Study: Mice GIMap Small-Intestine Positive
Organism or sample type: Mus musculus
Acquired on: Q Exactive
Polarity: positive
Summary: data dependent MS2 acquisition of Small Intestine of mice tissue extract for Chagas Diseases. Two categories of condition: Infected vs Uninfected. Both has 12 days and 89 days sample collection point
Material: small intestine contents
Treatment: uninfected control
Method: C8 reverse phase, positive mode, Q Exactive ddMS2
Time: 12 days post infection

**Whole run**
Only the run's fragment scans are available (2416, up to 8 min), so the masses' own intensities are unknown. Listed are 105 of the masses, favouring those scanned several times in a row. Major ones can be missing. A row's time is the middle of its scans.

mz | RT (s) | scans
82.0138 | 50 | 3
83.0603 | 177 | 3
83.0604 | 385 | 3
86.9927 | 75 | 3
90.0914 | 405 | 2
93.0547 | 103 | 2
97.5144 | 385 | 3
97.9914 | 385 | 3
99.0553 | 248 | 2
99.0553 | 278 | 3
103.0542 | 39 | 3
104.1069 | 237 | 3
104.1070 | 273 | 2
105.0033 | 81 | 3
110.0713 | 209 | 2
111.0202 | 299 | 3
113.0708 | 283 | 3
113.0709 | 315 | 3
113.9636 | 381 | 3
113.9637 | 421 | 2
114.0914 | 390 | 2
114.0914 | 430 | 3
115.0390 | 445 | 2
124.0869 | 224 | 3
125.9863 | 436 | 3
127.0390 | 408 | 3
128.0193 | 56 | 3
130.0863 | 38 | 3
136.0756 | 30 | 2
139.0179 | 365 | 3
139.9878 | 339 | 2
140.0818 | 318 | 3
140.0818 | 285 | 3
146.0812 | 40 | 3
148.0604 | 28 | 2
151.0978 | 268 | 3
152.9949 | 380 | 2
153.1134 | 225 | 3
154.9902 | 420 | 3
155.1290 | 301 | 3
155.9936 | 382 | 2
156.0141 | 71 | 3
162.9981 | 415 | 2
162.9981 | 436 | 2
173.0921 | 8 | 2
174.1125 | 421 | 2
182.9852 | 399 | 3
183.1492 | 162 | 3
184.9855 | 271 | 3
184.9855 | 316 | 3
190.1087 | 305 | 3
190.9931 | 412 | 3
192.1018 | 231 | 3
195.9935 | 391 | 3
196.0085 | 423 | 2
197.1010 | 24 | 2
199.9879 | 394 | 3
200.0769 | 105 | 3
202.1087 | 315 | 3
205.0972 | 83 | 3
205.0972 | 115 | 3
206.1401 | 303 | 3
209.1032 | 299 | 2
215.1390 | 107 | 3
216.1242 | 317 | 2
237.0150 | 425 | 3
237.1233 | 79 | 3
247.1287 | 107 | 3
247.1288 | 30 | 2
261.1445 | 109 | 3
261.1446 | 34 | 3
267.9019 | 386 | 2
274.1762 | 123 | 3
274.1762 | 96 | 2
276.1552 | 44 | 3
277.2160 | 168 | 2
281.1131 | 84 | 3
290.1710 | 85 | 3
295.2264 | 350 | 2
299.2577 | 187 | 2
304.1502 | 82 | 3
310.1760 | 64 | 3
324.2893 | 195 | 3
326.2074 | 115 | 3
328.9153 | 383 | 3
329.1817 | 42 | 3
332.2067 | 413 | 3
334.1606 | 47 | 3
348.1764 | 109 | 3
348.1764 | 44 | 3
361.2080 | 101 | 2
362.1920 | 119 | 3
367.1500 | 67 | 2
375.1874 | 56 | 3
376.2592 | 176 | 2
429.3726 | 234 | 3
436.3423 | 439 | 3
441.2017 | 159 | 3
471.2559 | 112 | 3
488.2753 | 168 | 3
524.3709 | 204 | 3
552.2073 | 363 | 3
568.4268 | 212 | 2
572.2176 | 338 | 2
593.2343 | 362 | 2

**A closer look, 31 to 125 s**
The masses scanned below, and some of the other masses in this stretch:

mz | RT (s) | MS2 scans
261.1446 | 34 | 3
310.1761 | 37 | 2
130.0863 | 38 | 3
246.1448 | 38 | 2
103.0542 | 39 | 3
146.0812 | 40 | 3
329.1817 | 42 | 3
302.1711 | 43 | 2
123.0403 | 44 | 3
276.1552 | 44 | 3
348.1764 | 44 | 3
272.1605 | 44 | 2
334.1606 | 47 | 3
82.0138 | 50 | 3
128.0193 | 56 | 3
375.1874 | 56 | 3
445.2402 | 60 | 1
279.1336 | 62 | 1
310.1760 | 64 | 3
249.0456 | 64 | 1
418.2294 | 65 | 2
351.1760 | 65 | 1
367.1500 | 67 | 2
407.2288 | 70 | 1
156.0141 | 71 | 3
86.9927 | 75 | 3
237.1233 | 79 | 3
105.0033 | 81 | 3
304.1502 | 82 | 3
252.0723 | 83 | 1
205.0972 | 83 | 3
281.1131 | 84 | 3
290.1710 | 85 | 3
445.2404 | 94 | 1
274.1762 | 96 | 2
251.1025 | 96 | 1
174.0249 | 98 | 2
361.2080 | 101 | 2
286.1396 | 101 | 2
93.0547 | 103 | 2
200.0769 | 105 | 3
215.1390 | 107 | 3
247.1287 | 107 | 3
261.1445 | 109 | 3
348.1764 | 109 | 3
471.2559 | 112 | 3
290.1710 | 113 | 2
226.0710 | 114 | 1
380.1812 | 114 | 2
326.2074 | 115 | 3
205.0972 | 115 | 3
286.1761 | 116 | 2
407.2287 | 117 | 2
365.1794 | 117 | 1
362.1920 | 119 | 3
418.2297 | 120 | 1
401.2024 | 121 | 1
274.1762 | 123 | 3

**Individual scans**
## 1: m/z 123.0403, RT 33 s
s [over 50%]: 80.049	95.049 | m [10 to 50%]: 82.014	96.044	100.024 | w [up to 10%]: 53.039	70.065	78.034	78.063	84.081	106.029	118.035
Reads as magnesium adduct ion (MgC4H7N2O+). A better scan would help confirm this.

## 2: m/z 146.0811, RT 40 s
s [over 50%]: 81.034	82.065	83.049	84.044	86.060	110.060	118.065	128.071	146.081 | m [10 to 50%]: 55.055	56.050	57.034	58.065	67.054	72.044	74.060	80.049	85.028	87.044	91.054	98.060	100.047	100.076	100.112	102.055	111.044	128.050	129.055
Composition C6H12NO3+; not identified further.
Annotated peaks:
- 146.081: C6H12NO3+ precursor
- 129.055: C6H9O3+ (NH3 lost)
- 128.071: C6H10NO2+ (H2O lost)
- 111.044: C6H7O2+ (H2O + NH3 lost)
- 110.060: C6H8NO+ (2 H2O lost)
- 102.055: C4H8NO2+ (C2H4O lost)
- 100.076: C5H10NO+ (CH2O2 lost)
- 98.060: C5H8NO+ (CH4O2 lost)
- 87.044: C4H7O2+ (C2H5NO lost)
- 86.060: C4H8NO+ (C2H4O2 lost)
- 85.028: C4H5O2+ (C2H7NO lost)
- 84.044: C4H6NO+ (C2H6O2 lost)
- 83.049: C5H7O+ (CH5NO2 lost)
- 82.065: C5H8N+ (CH2O2 + H2O lost)
- 81.034: C5H5O+
- 80.049: C5H6N+
- 74.060: C3H8NO+ (C3H4O2 lost)
- 72.044: C3H6NO+ (C3H6O2 lost)
- 67.054: C5H7+ (CH5NO3 lost)
- 58.065: C3H8N+ (C3H4O3 lost)
- 57.034: C3H5O+ (C3H7NO2 lost)
- 56.050: C3H6N+ (C3H6O3 lost)
- 55.055: C4H7+ (C2H5NO3 lost)

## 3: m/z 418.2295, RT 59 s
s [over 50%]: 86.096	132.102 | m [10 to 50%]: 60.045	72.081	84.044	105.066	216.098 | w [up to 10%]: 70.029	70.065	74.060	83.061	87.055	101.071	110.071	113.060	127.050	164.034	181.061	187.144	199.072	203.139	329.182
Ion C17H32N5O7+, likely [M+H]+ of C17H31N5O7; structure open.
Structure candidates for C17H31N5O7 [M+H]+, most likely first:
- CC(C)CC(NC(=O)C(CCC(N)=O)NC(=O)C(N)CO)C(=O)NC(C)C(=O)O (in silico) 0.15
- something else 0.85
Annotated peaks:
- 329.182: C14H25N4O5+ (C3H7NO2 lost)
- 216.098: C8H14N3O4+
- 203.139: C9H19N2O3+
- 181.061: C8H9N2O3+
- 164.034: C8H6NO3+
- 132.102: C6H14NO2+
- 113.060: C6H9O2+
- 110.071: C5H8N3+
- 105.066: C3H9N2O2+
- 87.055: C3H7N2O+
- 86.096: C5H12N+
- 84.044: C4H6NO+
- 72.081: C4H10N+
- 70.065: C4H8N+
- 60.045: C2H6NO+

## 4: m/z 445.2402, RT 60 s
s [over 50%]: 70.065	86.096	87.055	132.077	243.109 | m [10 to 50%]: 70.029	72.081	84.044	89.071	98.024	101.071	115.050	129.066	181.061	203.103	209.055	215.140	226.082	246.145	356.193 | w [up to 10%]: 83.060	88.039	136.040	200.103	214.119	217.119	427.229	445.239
Ion C18H33N6O7+, likely [M+H]+ of C18H32N6O7; structure open. Likely class: Polypeptides.
Annotated peaks:
- 445.239: C18H33N6O7+ precursor
- 427.229: C18H31N6O6+ (H2O lost)
- 356.193: C15H26N5O5+ (C3H7NO2 lost)
- 246.145: C10H20N3O4+
- 243.109: C9H15N4O4+
- 226.082: C9H12N3O4+
- 215.140: C10H19N2O3+
- 214.119: C9H16N3O3+
- 209.055: C9H9N2O4+
- 203.103: C8H15N2O4+
- 200.103: C8H14N3O3+
- 181.061: C8H9N2O3+
- 136.040: C7H6NO2+
- 132.077: C4H10N3O2+
- 129.066: C5H9N2O2+
- 115.050: C4H7N2O2+
- 101.071: C4H9N2O+
- 98.024: C4H4NO2+
- 89.071: C3H9N2O+
- 88.039: C3H6NO2+
- 87.055: C3H7N2O+
- 86.096: C5H12N+
- 84.044: C4H6NO+
- 83.060: C4H7N2+
- 72.081: C4H10N+
- 70.065: C4H8N+
- 70.029: C3H4NO+

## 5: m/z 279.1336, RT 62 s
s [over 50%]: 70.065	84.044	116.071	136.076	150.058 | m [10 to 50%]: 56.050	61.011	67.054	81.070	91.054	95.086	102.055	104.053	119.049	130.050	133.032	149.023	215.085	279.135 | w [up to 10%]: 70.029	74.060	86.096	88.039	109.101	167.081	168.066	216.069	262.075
[M+H]+ of C14H18N2O4; probably tyrosyl-proline, NC(Cc1ccc(O)cc1)C(=O)N1CCCC1C(=O)O or a near isomer. Likely class: Carboxylic acids and derivatives.
Annotated peaks:
- 279.135: C14H19N2O4+ precursor
- 168.066: C8H10NO3+
- 167.081: C8H11N2O2+
- 149.023: C8H5O3+
- 136.076: C8H10NO+
- 130.050: C5H8NO3+
- 119.049: C8H7O+
- 116.071: C5H10NO2+
- 109.101: C8H13+
- 102.055: C4H8NO2+
- 95.086: C7H11+
- 91.054: C7H7+
- 88.039: C3H6NO2+
- 86.096: C5H12N+
- 84.044: C4H6NO+
- 81.070: C6H9+
- 74.060: C3H8NO+
- 70.065: C4H8N+
- 70.029: C3H4NO+
- 67.054: C5H7+
- 56.050: C3H6N+

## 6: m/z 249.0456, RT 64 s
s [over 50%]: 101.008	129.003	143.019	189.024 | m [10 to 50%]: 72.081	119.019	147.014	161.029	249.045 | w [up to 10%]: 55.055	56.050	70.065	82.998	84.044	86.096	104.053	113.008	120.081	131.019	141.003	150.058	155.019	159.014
Losses from the precursor: C2H4O2 to 189.024. Low-mass fragments fit 56.050 C3H6N+.

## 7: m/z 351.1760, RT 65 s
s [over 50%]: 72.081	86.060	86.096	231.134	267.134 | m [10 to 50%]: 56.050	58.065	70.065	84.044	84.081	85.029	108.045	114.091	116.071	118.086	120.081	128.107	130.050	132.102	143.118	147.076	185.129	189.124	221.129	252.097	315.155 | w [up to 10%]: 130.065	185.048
Ion C14H27N2O8+, likely [M+H]+ of C14H26N2O8; structure open.
Annotated peaks:
- 315.155: C14H23N2O6+ (2 H2O lost)
- 267.134: C13H19N2O4+
- 231.134: C10H19N2O4+
- 221.129: C12H17N2O2+
- 189.124: C8H17N2O3+
- 185.129: C9H17N2O2+
- 147.076: C5H11N2O3+
- 143.118: C7H15N2O+
- 132.102: C6H14NO2+
- 130.065: C9H8N+
- 130.050: C5H8NO3+
- 128.107: C7H14NO+
- 120.081: C8H10N+
- 118.086: C5H12NO2+
- 116.071: C5H10NO2+
- 114.091: C6H12NO+
- 108.045: C6H6NO+
- 86.096: C5H12N+
- 86.060: C4H8NO+
- 85.029: C4H5O2+
- 84.081: C5H10N+
- 84.044: C4H6NO+
- 72.081: C4H10N+
- 70.065: C4H8N+
- 58.065: C3H8N+
- 56.050: C3H6N+

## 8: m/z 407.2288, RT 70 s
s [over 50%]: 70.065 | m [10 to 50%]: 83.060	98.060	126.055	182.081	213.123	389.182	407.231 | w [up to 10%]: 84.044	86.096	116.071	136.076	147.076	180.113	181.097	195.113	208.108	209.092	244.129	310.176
Ion C20H31N4O5+, likely [M+H]+ of C20H30N4O5; structure open.
Structure candidates for C20H30N4O5 [M+H]+, most likely first:
- O=C(O)C1CCCN1C(=O)C1CCCN1C(=O)C1CCCN1C(=O)C1CCCN1 (in silico) 0.22
- O=C(OC(=O)C1CCCN1C(=O)C1CCCN1)C1CCCN1C(=O)C1CCCN1 0.03
- something else 0.75
Annotated peaks:
- 407.231: C20H31N4O5+ precursor
- 310.176: C15H24N3O4+ (C5H7NO lost)
- 244.129: C10H18N3O4+
- 213.123: C10H17N2O3+
- 209.092: C10H13N2O3+
- 208.108: C10H14N3O2+
- 182.081: C9H12NO3+
- 181.097: C9H13N2O2+
- 180.113: C9H14N3O+
- 147.076: C5H11N2O3+
- 136.076: C8H10NO+
- 126.055: C6H8NO2+
- 116.071: C5H10NO2+
- 98.060: C5H8NO+
- 86.096: C5H12N+
- 84.044: C4H6NO+
- 83.060: C4H7N2+
- 70.065: C4H8N+

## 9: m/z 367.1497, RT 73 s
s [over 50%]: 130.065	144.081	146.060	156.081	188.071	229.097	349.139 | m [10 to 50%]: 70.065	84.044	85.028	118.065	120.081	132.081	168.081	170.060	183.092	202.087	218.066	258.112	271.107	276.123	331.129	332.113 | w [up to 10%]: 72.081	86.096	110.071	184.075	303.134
C17H22N2O7, [M+H]+: 1-beta-D-Glucopyranosyl-L-tryptophan or an isomer (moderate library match). c1cccc2c(CC(N)C(=O)O)cn(C3OC(CO)C(O)C(O)C3O)c12. Compound class: Nucleosides, nucleotides, and analogues / Nucleoside and nucleotide analogues.
Annotated peaks:
- 332.113: C17H18NO6+ (H2O + NH3 lost)
- 303.134: C16H19N2O4+ (CH2O2 + H2O lost)
- 276.123: C15H18NO4+ (C2H5NO3 lost)
- 258.112: C15H16NO3+
- 229.097: C13H13N2O2+
- 218.066: C8H12NO6+
- 202.087: C12H12NO2+
- 188.071: C11H10NO2+
- 184.075: C12H10NO+
- 183.092: C12H11N2+
- 170.060: C11H8NO+
- 168.081: C12H10N+
- 156.081: C11H10N+
- 146.060: C9H8NO+
- 144.081: C10H10N+
- 132.081: C9H10N+
- 130.065: C9H8N+
- 118.065: C8H8N+
- 85.028: C4H5O2+

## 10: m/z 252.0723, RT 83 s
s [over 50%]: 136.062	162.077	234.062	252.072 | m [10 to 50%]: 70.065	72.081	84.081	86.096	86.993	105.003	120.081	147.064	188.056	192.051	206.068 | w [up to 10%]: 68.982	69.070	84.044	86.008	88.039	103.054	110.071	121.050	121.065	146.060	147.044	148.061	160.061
Ion C9H10N5O4+, likely [M+H]+ of C9H9N5O4; structure open.
Structure candidates for C9H9N5O4 [M+H]+, most likely first:
- 2-(9H-purin-6-ylamino)butanedioic acid, O=C(O)CC(Nc1ncnc2[nH]cnc12)C(=O)O 0.52
- O=C(O)CC(N=c1ncnc2[nH][nH]cc1-2)C(=O)O (in silico) 0.04
- something else 0.44
Annotated peaks:
- 252.072: C9H10N5O4+ precursor
- 234.062: C9H8N5O3+ (H2O lost)
- 206.068: C8H8N5O2+ (CH2O2 lost)
- 192.051: C7H6N5O2+ (C2H4O2 lost)
- 188.056: C8H6N5O+ (CH2O2 + H2O lost)
- 162.077: C7H8N5+ (C2H2O4 lost)
- 136.062: C5H6N5+
- 110.071: C5H8N3+
- 88.039: C3H6NO2+
- 84.044: C4H6NO+

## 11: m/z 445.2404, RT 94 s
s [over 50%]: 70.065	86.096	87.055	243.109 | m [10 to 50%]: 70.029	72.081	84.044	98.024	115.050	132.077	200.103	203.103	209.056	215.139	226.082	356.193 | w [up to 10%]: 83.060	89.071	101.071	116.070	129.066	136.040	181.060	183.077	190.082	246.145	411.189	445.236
Ion C18H33N6O7+, likely [M+H]+ of C18H32N6O7; structure open. Likely class: Polypeptides.
Annotated peaks:
- 445.236: C18H33N6O7+ precursor
- 356.193: C15H26N5O5+ (C3H7NO2 lost)
- 246.145: C10H20N3O4+
- 243.109: C9H15N4O4+
- 226.082: C9H12N3O4+
- 215.139: C10H19N2O3+
- 200.103: C8H14N3O3+
- 190.082: C6H12N3O4+
- 181.060: C8H9N2O3+
- 136.040: C7H6NO2+
- 132.077: C4H10N3O2+
- 115.050: C4H7N2O2+
- 101.071: C4H9N2O+
- 98.024: C4H4NO2+
- 89.071: C3H9N2O+
- 87.055: C3H7N2O+
- 86.096: C5H12N+
- 84.044: C4H6NO+
- 83.060: C4H7N2+
- 72.081: C4H10N+
- 70.065: C4H8N+
- 70.029: C3H4NO+

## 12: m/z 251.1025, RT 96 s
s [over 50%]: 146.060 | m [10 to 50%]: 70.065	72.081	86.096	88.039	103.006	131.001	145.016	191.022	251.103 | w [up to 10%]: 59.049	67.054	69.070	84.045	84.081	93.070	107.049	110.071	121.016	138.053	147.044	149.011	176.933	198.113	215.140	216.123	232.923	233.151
Composition C12H15N2O4+; not identified further.
Annotated peaks:
- 251.103: C12H15N2O4+ precursor
- 191.022: C9H5NO4+•
- 147.044: C9H7O2+
- 146.060: C9H8NO+
- 88.039: C3H6NO2+
- 84.081: C5H10N+
- 72.081: C4H10N+
- 70.065: C4H8N+
- 59.049: C3H7O+

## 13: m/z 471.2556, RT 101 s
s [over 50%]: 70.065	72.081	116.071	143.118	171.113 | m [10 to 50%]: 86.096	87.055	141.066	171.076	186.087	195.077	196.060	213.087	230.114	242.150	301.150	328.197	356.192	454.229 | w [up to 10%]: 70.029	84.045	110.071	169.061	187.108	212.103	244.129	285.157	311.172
Ion C20H35N6O7+, likely [M+H]+ of C20H34N6O7; structure open. Likely class: Polypeptides.
Annotated peaks:
- 454.229: C20H32N5O7+ (NH3 lost)
- 356.192: C15H26N5O5+
- 328.197: C14H26N5O4+
- 311.172: C14H23N4O4+
- 301.150: C12H21N4O5+
- 244.129: C10H18N3O4+
- 242.150: C11H20N3O3+
- 230.114: C9H16N3O4+
- 213.087: C9H13N2O4+
- 212.103: C9H14N3O3+
- 196.060: C9H10NO4+
- 195.077: C9H11N2O3+
- 187.108: C8H15N2O3+
- 186.087: C7H12N3O3+
- 171.113: C8H15N2O2+
- 171.076: C7H11N2O3+
- 169.061: C7H9N2O3+
- 143.118: C7H15N2O+
- 141.066: C6H9N2O2+
- 116.071: C5H10NO2+
- 110.071: C5H8N3+
- 87.055: C3H7N2O+
- 86.096: C5H12N+
- 84.045: C4H6NO+
- 72.081: C4H10N+
- 70.065: C4H8N+
- 70.029: C3H4NO+

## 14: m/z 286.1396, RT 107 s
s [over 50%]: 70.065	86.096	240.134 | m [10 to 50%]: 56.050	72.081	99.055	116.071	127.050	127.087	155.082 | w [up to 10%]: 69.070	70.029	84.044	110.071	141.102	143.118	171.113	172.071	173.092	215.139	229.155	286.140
Best ion formula, uncertain: C12H20N3O5+.
Annotated peaks:
- 286.140: C12H20N3O5+ precursor
- 240.134: C11H18N3O3+ (CH2O2 lost)
- 215.139: C10H19N2O3+ (C2HNO2 lost)
- 173.092: C7H13N2O3+
- 172.071: C6H10N3O3+
- 155.082: C7H11N2O2+
- 143.118: C7H15N2O+
- 127.087: C6H11N2O+
- 127.050: C5H7N2O2+
- 116.071: C5H10NO2+
- 99.055: C4H7N2O+
- 86.096: C5H12N+
- 72.081: C4H10N+
- 70.065: C4H8N+
- 70.029: C3H4NO+
- 69.070: C5H9+
- 56.050: C3H6N+

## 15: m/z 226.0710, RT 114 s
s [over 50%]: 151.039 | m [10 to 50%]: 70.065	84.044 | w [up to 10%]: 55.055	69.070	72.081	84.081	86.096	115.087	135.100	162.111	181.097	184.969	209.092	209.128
Ion C10H12NO5+, likely [M+H]+ of C10H11NO5; structure open. Likely class: Carboxylic acids and derivatives.
Structure candidates for C10H11NO5 [M+H]+, most likely first:
- 3-Methoxy-4-hydroxyhippuric acid, COc1cc(C(=O)NCC(=O)O)ccc1O 0.33
- something else 0.67
Annotated peaks:
- 151.039: C8H7O3+ (C2H5NO2 lost)
- 84.044: C4H6NO+
- 70.065: C4H8N+

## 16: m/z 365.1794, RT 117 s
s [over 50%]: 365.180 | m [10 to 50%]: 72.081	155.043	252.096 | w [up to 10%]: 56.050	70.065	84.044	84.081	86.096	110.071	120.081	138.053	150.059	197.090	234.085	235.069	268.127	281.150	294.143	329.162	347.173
Best ion formula, uncertain: C15H26N4NaO5+.
Annotated peaks:
- 365.180: C15H26N4NaO5+ precursor
- 294.143: C12H21N3NaO4+ (C3H5NO lost)
- 281.150: C14H21N2O4+ (CH5N2NaO lost)
- 268.127: C10H19N3NaO4+ (C5H7NO lost)
- 252.096: C9H15N3NaO4+
- 234.085: C9H13N3NaO3+
- 197.090: C7H14N2NaO3+
- 155.043: C4H8N2NaO3+
- 138.053: C5H9NNaO2+
- 120.081: C8H10N+
- 86.096: C5H12N+
- 84.081: C5H10N+
- 84.044: C4H6NO+
- 72.081: C4H10N+
- 70.065: C4H8N+

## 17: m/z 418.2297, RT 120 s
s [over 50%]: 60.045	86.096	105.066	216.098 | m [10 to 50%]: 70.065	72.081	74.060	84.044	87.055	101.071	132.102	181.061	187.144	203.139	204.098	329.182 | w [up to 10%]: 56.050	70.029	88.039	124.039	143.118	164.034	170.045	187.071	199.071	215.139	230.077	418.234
Ion C17H32N5O7+, likely [M+H]+ of C17H31N5O7; structure open.
Structure candidates for C17H31N5O7 [M+H]+, most likely first:
- CC(C)CC(NC(=O)C(CCC(N)=O)NC(=O)C(N)CO)C(=O)NC(C)C(=O)O (in silico) 0.15
- something else 0.85
Annotated peaks:
- 418.234: C17H32N5O7+ precursor
- 329.182: C14H25N4O5+ (C3H7NO2 lost)
- 230.077: C8H12N3O5+
- 216.098: C8H14N3O4+
- 215.139: C10H19N2O3+
- 204.098: C7H14N3O4+
- 203.139: C9H19N2O3+
- 199.071: C8H11N2O4+
- 187.144: C9H19N2O2+
- 187.071: C7H11N2O4+
- 181.061: C8H9N2O3+
- 170.045: C7H8NO4+
- 164.034: C8H6NO3+
- 143.118: C7H15N2O+
- 132.102: C6H14NO2+
- 124.039: C6H6NO2+
- 105.066: C3H9N2O2+
- 101.071: C4H9N2O+
- 88.039: C3H6NO2+
- 87.055: C3H7N2O+
- 86.096: C5H12N+
- 84.044: C4H6NO+
- 74.060: C3H8NO+
- 72.081: C4H10N+
- 70.065: C4H8N+
- 70.029: C3H4NO+
- 60.045: C2H6NO+
- 56.050: C3H6N+

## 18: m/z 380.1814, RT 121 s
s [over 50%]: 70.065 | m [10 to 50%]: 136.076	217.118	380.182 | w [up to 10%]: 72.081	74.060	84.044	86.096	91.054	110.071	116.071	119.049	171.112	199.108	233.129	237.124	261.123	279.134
Ion C18H26N3O6+, likely [M+H]+ of C18H25N3O6; structure open.
Structure candidates for C18H25N3O6 [M+H]+, most likely first:
- Tyr-Pro-Thr, CC(O)C(NC(=O)C1CCCN1C(=O)C(N)Cc1ccc(O)cc1)C(=O)O 0.49
- Thr-Pro-Tyr, CC(O)C(N)C(=O)N1CCCC1C(=O)NC(Cc1ccc(O)cc1)C(=O)O 0.04
- something else 0.47
Annotated peaks:
- 380.182: C18H26N3O6+ precursor
- 279.134: C14H19N2O4+
- 261.123: C14H17N2O3+
- 233.129: C13H17N2O2+
- 217.118: C9H17N2O4+
- 199.108: C9H15N2O3+
- 136.076: C8H10NO+
- 116.071: C5H10NO2+
- 86.096: C5H12N+
- 74.060: C3H8NO+
- 72.081: C4H10N+
- 70.065: C4H8N+

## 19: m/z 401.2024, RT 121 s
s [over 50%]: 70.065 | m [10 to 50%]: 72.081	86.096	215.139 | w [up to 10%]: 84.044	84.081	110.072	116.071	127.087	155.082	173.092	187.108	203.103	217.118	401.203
Composition C17H29N4O7+; not identified further. This ion alone may not settle the call.
Annotated peaks:
- 401.203: C17H29N4O7+ precursor
- 217.118: C9H17N2O4+
- 215.139: C10H19N2O3+
- 203.103: C8H15N2O4+
- 187.108: C8H15N2O3+
- 173.092: C7H13N2O3+
- 127.087: C6H11N2O+
- 116.071: C5H10NO2+
- 110.072: C5H8N3+
- 86.096: C5H12N+
- 84.044: C4H6NO+
- 72.081: C4H10N+
- 70.065: C4H8N+

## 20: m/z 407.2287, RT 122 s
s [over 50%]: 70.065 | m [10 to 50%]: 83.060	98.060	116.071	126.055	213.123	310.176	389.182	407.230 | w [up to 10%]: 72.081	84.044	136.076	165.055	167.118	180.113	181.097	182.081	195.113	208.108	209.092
Ion C20H31N4O5+, likely [M+H]+ of C20H30N4O5; structure open.
Structure candidates for C20H30N4O5 [M+H]+, most likely first:
- O=C(O)C1CCCN1C(=O)C1CCCN1C(=O)C1CCCN1C(=O)C1CCCN1 (in silico) 0.22
- O=C(OC(=O)C1CCCN1C(=O)C1CCCN1)C1CCCN1C(=O)C1CCCN1 0.03
- something else 0.75
Annotated peaks:
- 407.230: C20H31N4O5+ precursor
- 310.176: C15H24N3O4+ (C5H7NO lost)
- 213.123: C10H17N2O3+
- 209.092: C10H13N2O3+
- 208.108: C10H14N3O2+
- 195.113: C10H15N2O2+
- 182.081: C9H12NO3+
- 181.097: C9H13N2O2+
- 180.113: C9H14N3O+
- 136.076: C8H10NO+
- 126.055: C6H8NO2+
- 116.071: C5H10NO2+
- 98.060: C5H8NO+
- 84.044: C4H6NO+
- 83.060: C4H7N2+
- 70.065: C4H8N+

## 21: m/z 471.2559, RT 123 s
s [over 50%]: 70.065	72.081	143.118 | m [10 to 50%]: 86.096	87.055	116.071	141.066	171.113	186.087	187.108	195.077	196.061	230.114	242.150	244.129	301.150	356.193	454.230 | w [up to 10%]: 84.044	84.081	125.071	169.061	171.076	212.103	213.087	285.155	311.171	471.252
Ion C20H35N6O7+, likely [M+H]+ of C20H34N6O7; structure open. Likely class: Polypeptides.
Annotated peaks:
- 471.252: C20H35N6O7+ precursor
- 454.230: C20H32N5O7+ (NH3 lost)
- 356.193: C15H26N5O5+
- 311.171: C14H23N4O4+
- 301.150: C12H21N4O5+
- 285.155: C12H21N4O4+
- 244.129: C10H18N3O4+
- 242.150: C11H20N3O3+
- 230.114: C9H16N3O4+
- 213.087: C9H13N2O4+
- 212.103: C9H14N3O3+
- 196.061: C9H10NO4+
- 195.077: C9H11N2O3+
- 187.108: C8H15N2O3+
- 186.087: C7H12N3O3+
- 171.113: C8H15N2O2+
- 171.076: C7H11N2O3+
- 169.061: C7H9N2O3+
- 143.118: C7H15N2O+
- 141.066: C6H9N2O2+
- 125.071: C6H9N2O+
- 116.071: C5H10NO2+
- 87.055: C3H7N2O+
- 86.096: C5H12N+
- 84.081: C5H10N+
- 84.044: C4H6NO+
- 72.081: C4H10N+
- 70.065: C4H8N+

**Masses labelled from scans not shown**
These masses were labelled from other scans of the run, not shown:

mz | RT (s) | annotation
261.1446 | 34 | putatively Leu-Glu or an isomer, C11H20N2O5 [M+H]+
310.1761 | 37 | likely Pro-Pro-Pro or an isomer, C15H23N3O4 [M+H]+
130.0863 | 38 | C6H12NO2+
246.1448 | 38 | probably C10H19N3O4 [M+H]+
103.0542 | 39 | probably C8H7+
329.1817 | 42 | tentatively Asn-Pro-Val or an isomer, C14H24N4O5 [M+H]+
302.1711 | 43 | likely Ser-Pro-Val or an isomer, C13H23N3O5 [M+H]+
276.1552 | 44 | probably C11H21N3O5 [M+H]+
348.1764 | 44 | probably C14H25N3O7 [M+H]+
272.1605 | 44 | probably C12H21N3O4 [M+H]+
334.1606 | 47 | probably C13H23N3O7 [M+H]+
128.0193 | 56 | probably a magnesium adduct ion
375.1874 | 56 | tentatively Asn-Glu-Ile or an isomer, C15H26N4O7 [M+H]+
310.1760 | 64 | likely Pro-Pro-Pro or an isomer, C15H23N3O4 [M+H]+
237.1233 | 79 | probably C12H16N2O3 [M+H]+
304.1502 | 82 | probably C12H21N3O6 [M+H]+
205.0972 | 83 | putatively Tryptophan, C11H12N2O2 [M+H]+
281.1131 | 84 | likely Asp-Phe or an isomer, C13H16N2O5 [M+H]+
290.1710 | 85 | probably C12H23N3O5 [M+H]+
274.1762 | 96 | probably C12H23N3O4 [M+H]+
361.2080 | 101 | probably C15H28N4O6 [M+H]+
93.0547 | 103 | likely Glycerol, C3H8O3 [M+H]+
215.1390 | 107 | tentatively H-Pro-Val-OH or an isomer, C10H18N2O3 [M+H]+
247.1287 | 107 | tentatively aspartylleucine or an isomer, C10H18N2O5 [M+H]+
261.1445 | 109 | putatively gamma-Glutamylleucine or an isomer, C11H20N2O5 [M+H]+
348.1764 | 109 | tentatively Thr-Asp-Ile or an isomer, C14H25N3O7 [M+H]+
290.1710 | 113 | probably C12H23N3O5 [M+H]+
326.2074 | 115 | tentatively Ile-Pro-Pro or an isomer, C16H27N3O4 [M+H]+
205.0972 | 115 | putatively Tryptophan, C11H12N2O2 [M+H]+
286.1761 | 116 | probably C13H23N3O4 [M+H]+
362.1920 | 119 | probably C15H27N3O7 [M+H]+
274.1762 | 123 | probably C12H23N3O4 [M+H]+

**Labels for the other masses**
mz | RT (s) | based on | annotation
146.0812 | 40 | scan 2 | C6H12NO3+
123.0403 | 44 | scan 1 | probably a magnesium adduct ion
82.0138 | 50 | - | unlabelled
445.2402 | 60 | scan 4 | probably C18H32N6O7 [M+H]+
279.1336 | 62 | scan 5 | likely tyrosyl-proline or an isomer, C14H18N2O4 [M+H]+
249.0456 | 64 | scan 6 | unlabelled
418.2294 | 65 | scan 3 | probably C17H31N5O7 [M+H]+
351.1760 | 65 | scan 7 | probably C14H26N2O8 [M+H]+
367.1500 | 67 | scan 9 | tentatively 1-beta-D-Glucopyranosyl-L-tryptophan or an isomer, C17H22N2O7 [M+H]+
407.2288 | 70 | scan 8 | probably C20H30N4O5 [M+H]+
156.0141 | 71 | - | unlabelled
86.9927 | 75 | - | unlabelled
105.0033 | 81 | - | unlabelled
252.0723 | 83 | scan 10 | probably C9H9N5O4 [M+H]+
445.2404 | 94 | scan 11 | probably C18H32N6O7 [M+H]+
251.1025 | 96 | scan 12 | C12H15N2O4+
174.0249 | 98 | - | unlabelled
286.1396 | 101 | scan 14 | tentatively C12H20N3O5+
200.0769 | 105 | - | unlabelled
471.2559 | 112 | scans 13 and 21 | probably C20H34N6O7 [M+H]+
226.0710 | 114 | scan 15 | probably C10H11NO5 [M+H]+
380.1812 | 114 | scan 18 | probably C18H25N3O6 [M+H]+
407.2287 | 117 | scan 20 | probably C20H30N4O5 [M+H]+
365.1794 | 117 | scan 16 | tentatively C15H26N4NaO5+
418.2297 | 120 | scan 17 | probably C17H31N5O7 [M+H]+
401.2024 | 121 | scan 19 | probably C17H29N4O7+